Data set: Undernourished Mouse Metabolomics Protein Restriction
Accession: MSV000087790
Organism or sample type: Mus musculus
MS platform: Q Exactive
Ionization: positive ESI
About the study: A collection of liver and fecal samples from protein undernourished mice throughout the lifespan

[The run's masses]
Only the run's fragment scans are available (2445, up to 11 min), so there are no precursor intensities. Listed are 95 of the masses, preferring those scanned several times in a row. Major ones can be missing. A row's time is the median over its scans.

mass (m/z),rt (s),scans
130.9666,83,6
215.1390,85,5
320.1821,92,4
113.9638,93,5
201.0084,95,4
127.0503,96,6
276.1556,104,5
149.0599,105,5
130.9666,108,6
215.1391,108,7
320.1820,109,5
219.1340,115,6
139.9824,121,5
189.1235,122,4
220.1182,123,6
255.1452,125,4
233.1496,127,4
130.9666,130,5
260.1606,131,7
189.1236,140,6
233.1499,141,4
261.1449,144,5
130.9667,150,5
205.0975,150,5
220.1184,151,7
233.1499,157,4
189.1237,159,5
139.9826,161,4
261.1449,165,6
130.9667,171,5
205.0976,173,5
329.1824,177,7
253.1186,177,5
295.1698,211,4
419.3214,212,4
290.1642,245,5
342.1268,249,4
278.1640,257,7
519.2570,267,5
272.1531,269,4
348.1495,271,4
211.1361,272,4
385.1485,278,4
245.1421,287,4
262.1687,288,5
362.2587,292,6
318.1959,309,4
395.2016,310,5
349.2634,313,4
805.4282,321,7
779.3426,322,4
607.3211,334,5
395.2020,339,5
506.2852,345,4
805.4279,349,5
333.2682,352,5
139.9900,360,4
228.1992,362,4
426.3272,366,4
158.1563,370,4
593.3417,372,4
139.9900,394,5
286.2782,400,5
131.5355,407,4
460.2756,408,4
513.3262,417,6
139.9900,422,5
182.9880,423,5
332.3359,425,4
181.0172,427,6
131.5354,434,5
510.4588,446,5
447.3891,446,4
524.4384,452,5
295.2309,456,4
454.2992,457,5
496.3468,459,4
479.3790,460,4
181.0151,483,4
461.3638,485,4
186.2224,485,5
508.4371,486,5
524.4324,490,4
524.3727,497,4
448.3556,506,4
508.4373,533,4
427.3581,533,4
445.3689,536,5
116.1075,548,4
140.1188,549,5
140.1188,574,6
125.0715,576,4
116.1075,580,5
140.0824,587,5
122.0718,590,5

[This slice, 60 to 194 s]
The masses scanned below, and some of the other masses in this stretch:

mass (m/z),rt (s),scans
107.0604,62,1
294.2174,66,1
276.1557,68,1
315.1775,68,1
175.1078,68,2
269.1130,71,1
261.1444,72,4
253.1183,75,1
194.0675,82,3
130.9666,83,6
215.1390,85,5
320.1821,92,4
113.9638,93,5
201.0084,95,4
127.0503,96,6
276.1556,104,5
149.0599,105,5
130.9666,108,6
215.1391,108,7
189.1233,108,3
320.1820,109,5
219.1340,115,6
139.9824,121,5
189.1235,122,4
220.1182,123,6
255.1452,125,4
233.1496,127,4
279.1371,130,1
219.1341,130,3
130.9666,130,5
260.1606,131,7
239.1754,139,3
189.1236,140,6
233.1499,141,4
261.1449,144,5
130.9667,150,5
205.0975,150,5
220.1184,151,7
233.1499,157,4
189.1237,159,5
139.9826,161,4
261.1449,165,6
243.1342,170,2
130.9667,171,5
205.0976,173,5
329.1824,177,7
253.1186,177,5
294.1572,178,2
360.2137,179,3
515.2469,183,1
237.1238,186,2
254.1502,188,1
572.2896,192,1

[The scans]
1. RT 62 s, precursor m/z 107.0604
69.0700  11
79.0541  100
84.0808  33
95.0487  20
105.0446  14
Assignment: Composition C6H7N2+; not identified further.

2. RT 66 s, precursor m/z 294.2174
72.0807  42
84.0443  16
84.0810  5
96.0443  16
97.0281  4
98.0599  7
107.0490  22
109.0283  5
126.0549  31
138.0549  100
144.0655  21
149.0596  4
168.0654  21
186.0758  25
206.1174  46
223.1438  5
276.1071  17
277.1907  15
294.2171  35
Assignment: Likely formula C16H27N3O2 ([M+H]+, ion C16H28N3O2+).
Peaks: 72.0807 = C4H10N+; 84.0443 = C4H6NO+; 84.0810 = C5H10N+; 96.0443 = C5H6NO+ loss of C11H22N2O; 97.0281 = C5H5O2+ loss of C11H23N3; 98.0599 = C5H8NO+ loss of C11H20N2O; 107.0490 = C7H7O+ loss of C9H21N3O; 109.0283 = C6H5O2+ loss of C10H23N3; 126.0549 = C6H8NO2+ loss of C10H20N2; 138.0549 = C7H8NO2+ loss of C9H20N2; 149.0596 = C9H9O2+ loss of C7H19N3; 206.1174 = C12H16NO2+ loss of C4H12N2; 223.1438 = C12H19N2O2+ loss of C4H9N; 277.1907 = C16H25N2O2+ loss of NH3; 294.2171 = C16H28N3O2+ precursor
Possible structures for C16H27N3O2 [M+H]+ (probability): NCCCCNCCCNC(=O)CCc1ccc(O)cc1 (in silico) (17%); NCCCNCCCCNC(=O)CCc1ccc(O)cc1 (in silico) (5%); not listed (78%)

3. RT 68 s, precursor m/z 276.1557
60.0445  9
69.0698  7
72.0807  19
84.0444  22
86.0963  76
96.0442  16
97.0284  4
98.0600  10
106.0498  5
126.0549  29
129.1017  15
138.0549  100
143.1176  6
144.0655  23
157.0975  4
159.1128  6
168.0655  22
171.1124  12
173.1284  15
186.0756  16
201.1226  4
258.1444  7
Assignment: Likely formula C11H21N3O5 ([M+H]+, ion C11H22N3O5+).
Peaks: 60.0445 = C2H6NO+; 69.0698 = C5H9+; 72.0807 = C4H10N+; 84.0444 = C4H6NO+ loss of C7H16N2O4; 86.0963 = C5H12N+ loss of C6H10N2O5; 96.0442 = C5H6NO+ loss of C6H16N2O4; 97.0284 = C5H5O2+ loss of C6H17N3O3; 98.0600 = C5H8NO+ loss of C6H14N2O4; 106.0498 = C3H8NO3+ loss of C8H14N2O2; 126.0549 = C6H8NO2+ loss of C5H14N2O3; 129.1017 = C6H13N2O+ loss of C5H9NO4; 138.0549 = C7H8NO2+; 143.1176 = C7H15N2O+ loss of C4H7NO4; 144.0655 = C6H10NO3+ loss of C5H12N2O2; 157.0975 = C7H13N2O2+ loss of C4H9NO3; 159.1128 = C7H15N2O2+ loss of C4H7NO3; 168.0655 = C8H10NO3+; 171.1124 = C8H15N2O2+ loss of C3H7NO3; 173.1284 = C8H17N2O2+ loss of C3H5NO3; 186.0756 = C8H12NO4+ loss of C3H10N2O; 201.1226 = C9H17N2O3+ loss of C2H5NO2; 258.1444 = C11H20N3O4+ loss of H2O
Possible structures for C11H21N3O5 [M+H]+ (probability): Gly-Ile-Ser, CCC(C)C(NC(=O)CN)C(=O)NC(CO)C(=O)O (9%); Gly-Val-Thr, CC(C)C(NC(=O)CN)C(=O)NC(C(=O)O)C(C)O (3%); Gly-Leu-Ser, CC(C)CC(NC(=O)CN)C(=O)NC(CO)C(=O)O (3%); not listed (85%)

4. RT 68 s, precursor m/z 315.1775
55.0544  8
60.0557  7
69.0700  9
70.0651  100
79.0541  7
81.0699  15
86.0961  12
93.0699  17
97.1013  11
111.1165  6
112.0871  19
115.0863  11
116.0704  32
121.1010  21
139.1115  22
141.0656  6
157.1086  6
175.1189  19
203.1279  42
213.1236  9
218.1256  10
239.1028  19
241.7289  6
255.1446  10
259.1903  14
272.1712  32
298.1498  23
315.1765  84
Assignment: Likely formula C12H22N6O4 ([M+H]+, ion C12H23N6O4+). Likely class: Polypeptides.
Peaks: 55.0544 = C4H7+; 69.0700 = C5H9+; 70.0651 = C4H8N+; 79.0541 = C6H7+; 81.0699 = C6H9+; 86.0961 = C5H12N+; 93.0699 = C7H9+; 97.1013 = C7H13+; 111.1165 = C8H15+; 112.0871 = C5H10N3+; 115.0863 = C5H11N2O+; 116.0704 = C5H10NO2+ loss of C7H13N5O2; 141.0656 = C6H9N2O2+ loss of C6H14N4O2; 157.1086 = C6H13N4O+ loss of C6H10N2O3; 175.1189 = C6H15N4O2+ loss of C6H8N2O2; 213.1236 = C10H17N2O3+ loss of C2H6N4O; 218.1256 = C7H16N5O3+ loss of C5H7NO; 255.1446 = C11H19N4O3+ loss of CH4N2O; 272.1712 = C11H22N5O3+ loss of HNCO; 298.1498 = C12H20N5O4+ loss of NH3; 315.1765 = C12H23N6O4+ precursor

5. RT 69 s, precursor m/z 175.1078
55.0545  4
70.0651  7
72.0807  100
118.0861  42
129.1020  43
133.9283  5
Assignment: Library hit: Gly-Val; C7H14N2O3; [M+H]+; CC(C)C(N=C(O)CN)C(=O)O. Belongs to Organic acids and derivatives / Carboxylic acids and derivatives.
Peaks: 55.0545 = C4H7+ loss of C3H8N2O3; 70.0651 = C4H8N+ loss of C3H7NO3; 72.0807 = C4H10N+ valine immonium; 118.0861 = C5H12NO2+ loss of C2H3NO; 129.1020 = C6H13N2O+ loss of CH2O2

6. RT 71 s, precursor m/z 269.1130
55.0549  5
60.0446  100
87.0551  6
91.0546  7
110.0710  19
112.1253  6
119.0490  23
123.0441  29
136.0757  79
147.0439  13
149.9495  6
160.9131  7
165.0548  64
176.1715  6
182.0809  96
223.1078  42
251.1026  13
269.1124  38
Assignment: [M+H]+, C12H16N2O5, c1cc(CC(NC(=O)C(N)CO)C(=O)O)ccc1O, Ser-Tyr [level 2] No standard was run, so an isomer is possible. (Organic acids and derivatives > Carboxylic acids and derivatives).
Peaks: 60.0446 = C2H6NO+; 87.0551 = C3H7N2O+ loss of C9H10O4; 119.0490 = C8H7O+ loss of C4H10N2O4; 123.0441 = C7H7O2+ loss of C5H10N2O3; 136.0757 = C8H10NO+ tyrosine immonium; 147.0439 = C9H7O2+ loss of C3H10N2O3; 165.0548 = C9H9O3+ (*C(Cc1ccc(O)cc1)C(=O)O); 182.0809 = C9H12NO3+ (*NC(Cc1ccc(O)cc1)C(=O)O); 223.1078 = C11H15N2O3+ loss of CH2O2; 251.1026 = C12H15N2O4+ loss of H2O; 269.1124 = C12H17N2O5+ precursor

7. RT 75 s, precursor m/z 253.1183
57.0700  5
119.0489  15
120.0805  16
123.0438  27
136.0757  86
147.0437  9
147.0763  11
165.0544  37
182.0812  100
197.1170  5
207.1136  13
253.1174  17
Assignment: Likely formula C12H16N2O4 ([M+H]+, ion C12H17N2O4+). Likely class: Carboxylic acids and derivatives.
Peaks: 57.0700 = C4H9+ loss of C8H8N2O4; 119.0489 = C8H7O+ loss of C4H10N2O3; 120.0805 = C8H10N+ loss of C4H7NO4; 123.0438 = C7H7O2+ loss of C5H10N2O2; 136.0757 = C8H10NO+ loss of C4H7NO3; 147.0437 = C9H7O2+ loss of C3H10N2O2; 147.0763 = C5H11N2O3+ loss of C7H6O; 165.0544 = C9H9O3+ loss of C3H8N2O; 182.0812 = C9H12NO3+ loss of C3H5NO; 197.1170 = C11H17O3+ loss of CN2O; 207.1136 = C11H15N2O2+ loss of CH2O2; 253.1174 = C12H17N2O4+ precursor
Possible structures for C12H16N2O4 [M+H]+ (probability): CC(N)C(=O)NC(Cc1ccc(O)cc1)C(=O)O (50%); CNCC(=O)NC(Cc1ccc(O)cc1)C(=O)O (3%); not listed (47%)

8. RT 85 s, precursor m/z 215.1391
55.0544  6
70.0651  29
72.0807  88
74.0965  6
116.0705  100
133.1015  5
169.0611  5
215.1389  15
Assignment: [M+H]+, C10H18N2O3, C1(C(=O)O)CCCN1C(=O)C(N)C(C)C, Valylproline [level 2] No standard was run, so an isomer is possible. (Carboxylic acids and derivatives).
Peaks: 55.0544 = C4H7+ loss of C6H12N2O3; 70.0651 = C4H8N+ pyrrolinium (proline/pyrrolidine immonium); 72.0807 = C4H10N+ valine immonium; 116.0705 = C5H10NO2+ (*N1CCCC1C(=O)O); 215.1389 = C10H19N2O3+ precursor

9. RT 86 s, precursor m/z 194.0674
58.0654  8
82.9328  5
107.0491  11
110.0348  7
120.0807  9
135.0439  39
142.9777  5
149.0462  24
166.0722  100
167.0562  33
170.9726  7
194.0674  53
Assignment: Likely formula C7H7N5O2 ([M+H]+, ion C7H8N5O2+). Likely class: Imidazopyrimidines.
Peaks: 107.0491 = C5H5N3+•; 110.0348 = C4H4N3O+ loss of C3H4N2O; 135.0439 = C6H5N3O+•; 149.0462 = C6H5N4O+ loss of CH3NO; 166.0722 = C6H8N5O+ loss of CO; 167.0562 = C6H7N4O2+ loss of HCN; 194.0674 = C7H8N5O2+ precursor
Possible structures for C7H7N5O2 [M+H]+ (probability): Cn1c(NC=O)nc2nc[nH]c2c1=O (in silico) (11%); N-(9-methyl-6-oxo-1H-purin-2-yl)formamide, Cn1cnc2c(=O)[nH]c(NC=O)nc21 (6%); CN(C=O)c1nc2nc[nH]c2c(=O)[nH]1 (in silico) (5%); not listed (78%)

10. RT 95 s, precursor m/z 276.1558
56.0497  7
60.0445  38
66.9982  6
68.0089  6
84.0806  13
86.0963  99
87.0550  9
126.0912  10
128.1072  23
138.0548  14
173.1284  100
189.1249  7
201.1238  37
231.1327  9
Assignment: Likely formula C11H21N3O5 ([M+H]+, ion C11H22N3O5+). Likely class: Carboxylic acids and derivatives.
Peaks: 56.0497 = C3H6N+; 60.0445 = C2H6NO+; 84.0806 = C5H10N+ loss of C6H12N2O5; 86.0963 = C5H12N+ loss of C6H10N2O5; 87.0550 = C3H7N2O+ loss of C8H15NO4; 126.0912 = C7H12NO+ loss of C4H10N2O4; 128.1072 = C7H14NO+ loss of C4H8N2O4; 138.0548 = C7H8NO2+; 173.1284 = C8H17N2O2+ loss of C3H5NO3; 201.1238 = C9H17N2O3+ loss of C2H5NO2; 231.1327 = C10H19N2O4+ loss of CH3NO
Possible structures for C11H21N3O5 [M+H]+ (probability): Ser-Ile-Gly, CCC(C)C(NC(=O)C(N)CO)C(=O)NCC(=O)O (15%); Ser-Leu-Gly, CC(C)CC(NC(=O)C(N)CO)C(=O)NCC(=O)O (3%); not listed (82%)

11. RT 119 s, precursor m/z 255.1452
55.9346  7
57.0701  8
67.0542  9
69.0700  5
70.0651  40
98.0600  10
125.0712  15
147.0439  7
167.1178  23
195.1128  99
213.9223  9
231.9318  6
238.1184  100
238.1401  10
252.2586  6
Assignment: Likely formula C11H18N4O3 ([M+H]+, ion C11H19N4O3+).
Peaks: 57.0701 = C4H9+ loss of C7H10N4O3; 67.0542 = C5H7+ loss of C6H12N4O3; 69.0700 = C5H9+ loss of C6H10N4O3; 70.0651 = C4H8N+ loss of C7H11N3O3; 98.0600 = C5H8NO+ loss of C6H11N3O2; 125.0712 = C6H9N2O+ loss of C5H10N2O2; 147.0439 = C9H7O2+; 167.1178 = C9H15N2O+ loss of C2H4N2O2; 195.1128 = C10H15N2O2+ loss of CH4N2O; 238.1184 = C11H16N3O3+ loss of NH3
Possible structures for C11H18N4O3 [M+H]+ (probability): NC(=O)NCCCC1NC(=O)C2CCCN2C1=O (in silico) (20%); not listed (80%)

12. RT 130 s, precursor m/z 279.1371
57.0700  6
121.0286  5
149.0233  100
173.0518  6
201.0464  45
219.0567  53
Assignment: Tentative formulas, best first: C11H23N2O4S+, score 0.11. By mass alone: 57.0700 C4H9+.

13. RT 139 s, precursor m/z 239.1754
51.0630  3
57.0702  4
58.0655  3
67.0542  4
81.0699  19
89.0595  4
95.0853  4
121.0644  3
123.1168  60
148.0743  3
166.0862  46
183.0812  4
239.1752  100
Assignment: Likely formula C13H22N2O2 ([M+H]+, ion C13H23N2O2+).
Peaks: 57.0702 = C4H9+ loss of C9H14N2O2; 58.0655 = C3H8N+ loss of C10H15NO2; 67.0542 = C5H7+ loss of C8H16N2O2; 81.0699 = C6H9+ loss of C7H14N2O2; 95.0853 = C7H11+ loss of C6H12N2O2; 121.0644 = C8H9O+ loss of C5H14N2O; 123.1168 = C9H15+ loss of C4H8N2O2; 166.0862 = C9H12NO2+ loss of C4H11N; 239.1752 = C13H23N2O2+ precursor
Possible structures for C13H22N2O2 [M+H]+ (probability): 1-(2,2,6,6-tetramethylpiperidin-4-yl)pyrrolidine-2,5-dione, CC1(C)CC(N2C(=O)CCC2=O)CC(C)(C)N1 (49%); 1-(2,2,6,6-tetramethylpiperidin-4-yl)pyrrolidine-2,4-dione, CC1(C)CC(N2CC(=O)CC2=O)CC(C)(C)N1 (12%); 3-(2,2,6,6-tetramethylpiperidin-4-yl)pyrrolidine-2,5-dione, CC1(C)CC(C2CC(=O)NC2=O)CC(C)(C)N1 (4%); not listed (35%)

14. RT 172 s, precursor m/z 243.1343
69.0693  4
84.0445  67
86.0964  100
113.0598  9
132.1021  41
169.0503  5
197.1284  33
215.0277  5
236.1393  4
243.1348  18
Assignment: Composition C11H19N2O4+; not identified further. Likely class: Carboxylic acids and derivatives.
Peaks: 69.0693 = C5H9+ loss of C6H10N2O4; 84.0445 = C4H6NO+ loss of C7H13NO3; 86.0964 = C5H12N+ loss of C6H7NO4; 113.0598 = C6H9O2+ loss of C5H10N2O2; 132.1021 = C6H14NO2+ loss of C5H5NO2; 169.0503 = C8H9O4+ loss of C3H10N2; 197.1284 = C10H17N2O2+ loss of CH2O2; 243.1348 = C11H19N2O4+ precursor

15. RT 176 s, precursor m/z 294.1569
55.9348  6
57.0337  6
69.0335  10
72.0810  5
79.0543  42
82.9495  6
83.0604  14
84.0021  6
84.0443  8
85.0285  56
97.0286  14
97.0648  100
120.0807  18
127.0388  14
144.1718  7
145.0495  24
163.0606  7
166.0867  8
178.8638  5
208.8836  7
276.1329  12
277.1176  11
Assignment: Likely formula C12H20O7 ([M+NH4]+, ion C12H24NO7+). Likely class: Organooxygen compounds.
Peaks: 57.0337 = C3H5O+; 69.0335 = C4H5O+; 79.0543 = C6H7+; 85.0285 = C4H5O2+; 97.0286 = C5H5O2+; 97.0648 = C6H9O+ loss of C6H15NO6; 127.0388 = C6H7O3+; 145.0495 = C6H9O4+ loss of C6H15NO3; 163.0606 = C6H11O5+ loss of C6H13NO2; 166.0867 = C9H12NO2+
Possible structures for C12H20O7 [M+NH4]+ (probability): O=C1CCC(OC2OC(CO)C(O)C(O)C2O)CC1 (7%); OCC1OC(OC2CC=CCC2O)C(O)C(O)C1O (in silico) (6%); not listed (87%)

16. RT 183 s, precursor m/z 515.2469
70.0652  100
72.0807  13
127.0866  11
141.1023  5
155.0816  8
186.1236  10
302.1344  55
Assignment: Likely formula C21H34N6O9 ([M+H]+, ion C21H35N6O9+). Likely class: Carboxylic acids and derivatives.
Peaks: 70.0652 = C4H8N+; 72.0807 = C4H10N+; 127.0866 = C6H11N2O+; 141.1023 = C7H13N2O+; 155.0816 = C7H11N2O2+; 186.1236 = C8H16N3O2+; 302.1344 = C12H20N3O6+
Possible structures for C21H34N6O9 [M+H]+ (probability): CC(C)C(NC(=O)C(N)CC(N)=O)C(=O)N1CCCC1C(=O)NCC(=O)NC(CCC(=O)O)C(=O)O (in silico) (21%); not listed (79%)

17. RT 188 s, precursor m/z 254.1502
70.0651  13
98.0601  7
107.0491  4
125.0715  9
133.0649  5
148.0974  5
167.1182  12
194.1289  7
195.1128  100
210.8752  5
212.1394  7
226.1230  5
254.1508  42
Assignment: Likely formula C12H19N3O3 ([M+H]+, ion C12H20N3O3+). Likely class: Carboxylic acids and derivatives.
Peaks: 70.0651 = C4H8N+ loss of C8H12N2O3; 98.0601 = C5H8NO+ loss of C7H12N2O2; 107.0491 = C7H7O+ loss of C5H13N3O2; 125.0715 = C6H9N2O+ loss of C6H11NO2; 133.0649 = C9H9O+ loss of C3H11N3O2; 148.0974 = C6H14NO3+ loss of C6H6N2; 167.1182 = C9H15N2O+ loss of C3H5NO2; 194.1289 = C10H16N3O+ loss of C2H4O2; 195.1128 = C10H15N2O2+ loss of C2H5NO; 212.1394 = C10H18N3O2+ loss of C2H2O; 254.1508 = C12H20N3O3+ precursor
Possible structures for C12H19N3O3 [M+H]+ (probability): CC(=O)NCCCC1NC(=O)C2CCCN2C1=O (in silico) (22%); not listed (78%)

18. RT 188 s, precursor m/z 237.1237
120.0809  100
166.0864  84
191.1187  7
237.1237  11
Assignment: Likely formula C12H16N2O3 ([M+H]+, ion C12H17N2O3+). Likely class: Carboxylic acids and derivatives.
Peaks: 120.0809 = C8H10N+ loss of C4H7NO3; 166.0864 = C9H12NO2+ loss of C3H5NO; 191.1187 = C11H15N2O+ loss of CH2O2; 237.1237 = C12H17N2O3+ precursor
Possible structures for C12H16N2O3 [M+H]+ (probability): Ala-phe, CC(N)C(=O)NC(Cc1ccccc1)C(=O)O (31%); not listed (69%)

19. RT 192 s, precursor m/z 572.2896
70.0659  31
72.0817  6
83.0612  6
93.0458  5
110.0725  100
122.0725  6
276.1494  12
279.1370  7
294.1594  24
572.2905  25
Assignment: Tentative formulas, best first: C32H43KN3O4+, score 0.72. The first would be C32H43N3O4 as [M+K]+. Assuming C32H43KN3O4+: assigned ions: 93.0458 C5H5N2+, 83.0612 C4H7N2+, 72.0817 C4H10N+, 70.0659 C4H8N+.

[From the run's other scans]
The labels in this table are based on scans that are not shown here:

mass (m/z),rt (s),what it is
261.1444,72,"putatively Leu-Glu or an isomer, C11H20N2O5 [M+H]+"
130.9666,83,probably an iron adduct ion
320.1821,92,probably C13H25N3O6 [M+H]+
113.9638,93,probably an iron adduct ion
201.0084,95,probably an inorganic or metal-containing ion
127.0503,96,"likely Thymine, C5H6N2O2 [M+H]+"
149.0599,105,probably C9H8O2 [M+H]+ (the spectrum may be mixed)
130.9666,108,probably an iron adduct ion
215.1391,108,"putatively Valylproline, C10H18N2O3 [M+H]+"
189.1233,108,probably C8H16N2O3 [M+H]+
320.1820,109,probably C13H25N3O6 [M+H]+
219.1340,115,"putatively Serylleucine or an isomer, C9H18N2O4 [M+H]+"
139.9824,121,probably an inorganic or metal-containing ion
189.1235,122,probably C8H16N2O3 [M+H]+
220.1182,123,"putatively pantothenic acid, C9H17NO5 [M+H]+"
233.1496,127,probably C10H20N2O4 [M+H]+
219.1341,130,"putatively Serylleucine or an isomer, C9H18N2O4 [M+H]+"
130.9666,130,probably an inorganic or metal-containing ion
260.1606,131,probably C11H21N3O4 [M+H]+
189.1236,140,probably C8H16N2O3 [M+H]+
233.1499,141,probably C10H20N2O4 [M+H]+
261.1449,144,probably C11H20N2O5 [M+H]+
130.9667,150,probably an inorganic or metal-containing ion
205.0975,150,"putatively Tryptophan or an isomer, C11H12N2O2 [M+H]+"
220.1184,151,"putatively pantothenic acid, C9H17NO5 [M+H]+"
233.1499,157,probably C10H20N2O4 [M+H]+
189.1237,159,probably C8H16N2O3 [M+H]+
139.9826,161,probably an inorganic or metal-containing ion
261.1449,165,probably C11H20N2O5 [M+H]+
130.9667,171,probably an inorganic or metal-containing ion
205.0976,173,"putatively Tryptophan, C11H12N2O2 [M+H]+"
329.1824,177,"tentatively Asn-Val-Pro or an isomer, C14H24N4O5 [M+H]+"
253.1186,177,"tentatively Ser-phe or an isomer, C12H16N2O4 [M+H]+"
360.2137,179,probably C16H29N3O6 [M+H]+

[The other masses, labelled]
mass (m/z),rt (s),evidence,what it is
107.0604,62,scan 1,probably C6H7N2+
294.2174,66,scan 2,probably C16H27N3O2 [M+H]+
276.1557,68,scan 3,probably C11H21N3O5 [M+H]+
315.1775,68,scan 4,probably C12H22N6O4 [M+H]+
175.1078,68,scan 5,"putatively Gly-Val, C7H14N2O3 [M+H]+"
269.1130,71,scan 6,"putatively Ser-Tyr, C12H16N2O5 [M+H]+"
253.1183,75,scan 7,probably C12H16N2O4 [M+H]+
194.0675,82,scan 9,probably C7H7N5O2 [M+H]+
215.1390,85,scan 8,"putatively Valylproline, C10H18N2O3 [M+H]+"
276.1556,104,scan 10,probably C11H21N3O5 [M+H]+
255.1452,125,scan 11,probably C11H18N4O3 [M+H]+
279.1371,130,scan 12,unlabelled
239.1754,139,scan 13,probably C13H22N2O2 [M+H]+
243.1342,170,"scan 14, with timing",probably [M+H-H2O]+ of the molecule that gives 261.1449 (C11H20N2O5)
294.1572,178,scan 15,probably C12H20O7 [M+NH4]+
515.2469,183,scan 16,probably C21H34N6O9 [M+H]+
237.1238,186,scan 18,probably C12H16N2O3 [M+H]+
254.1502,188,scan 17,probably C12H19N3O3 [M+H]+
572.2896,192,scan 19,unlabelled

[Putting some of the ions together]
- At 165 s, 2 masses probably come from one molecule, C11H20N2O5: 261.1449 [M+H]+ and 243.1342 [M+H-H2O]+.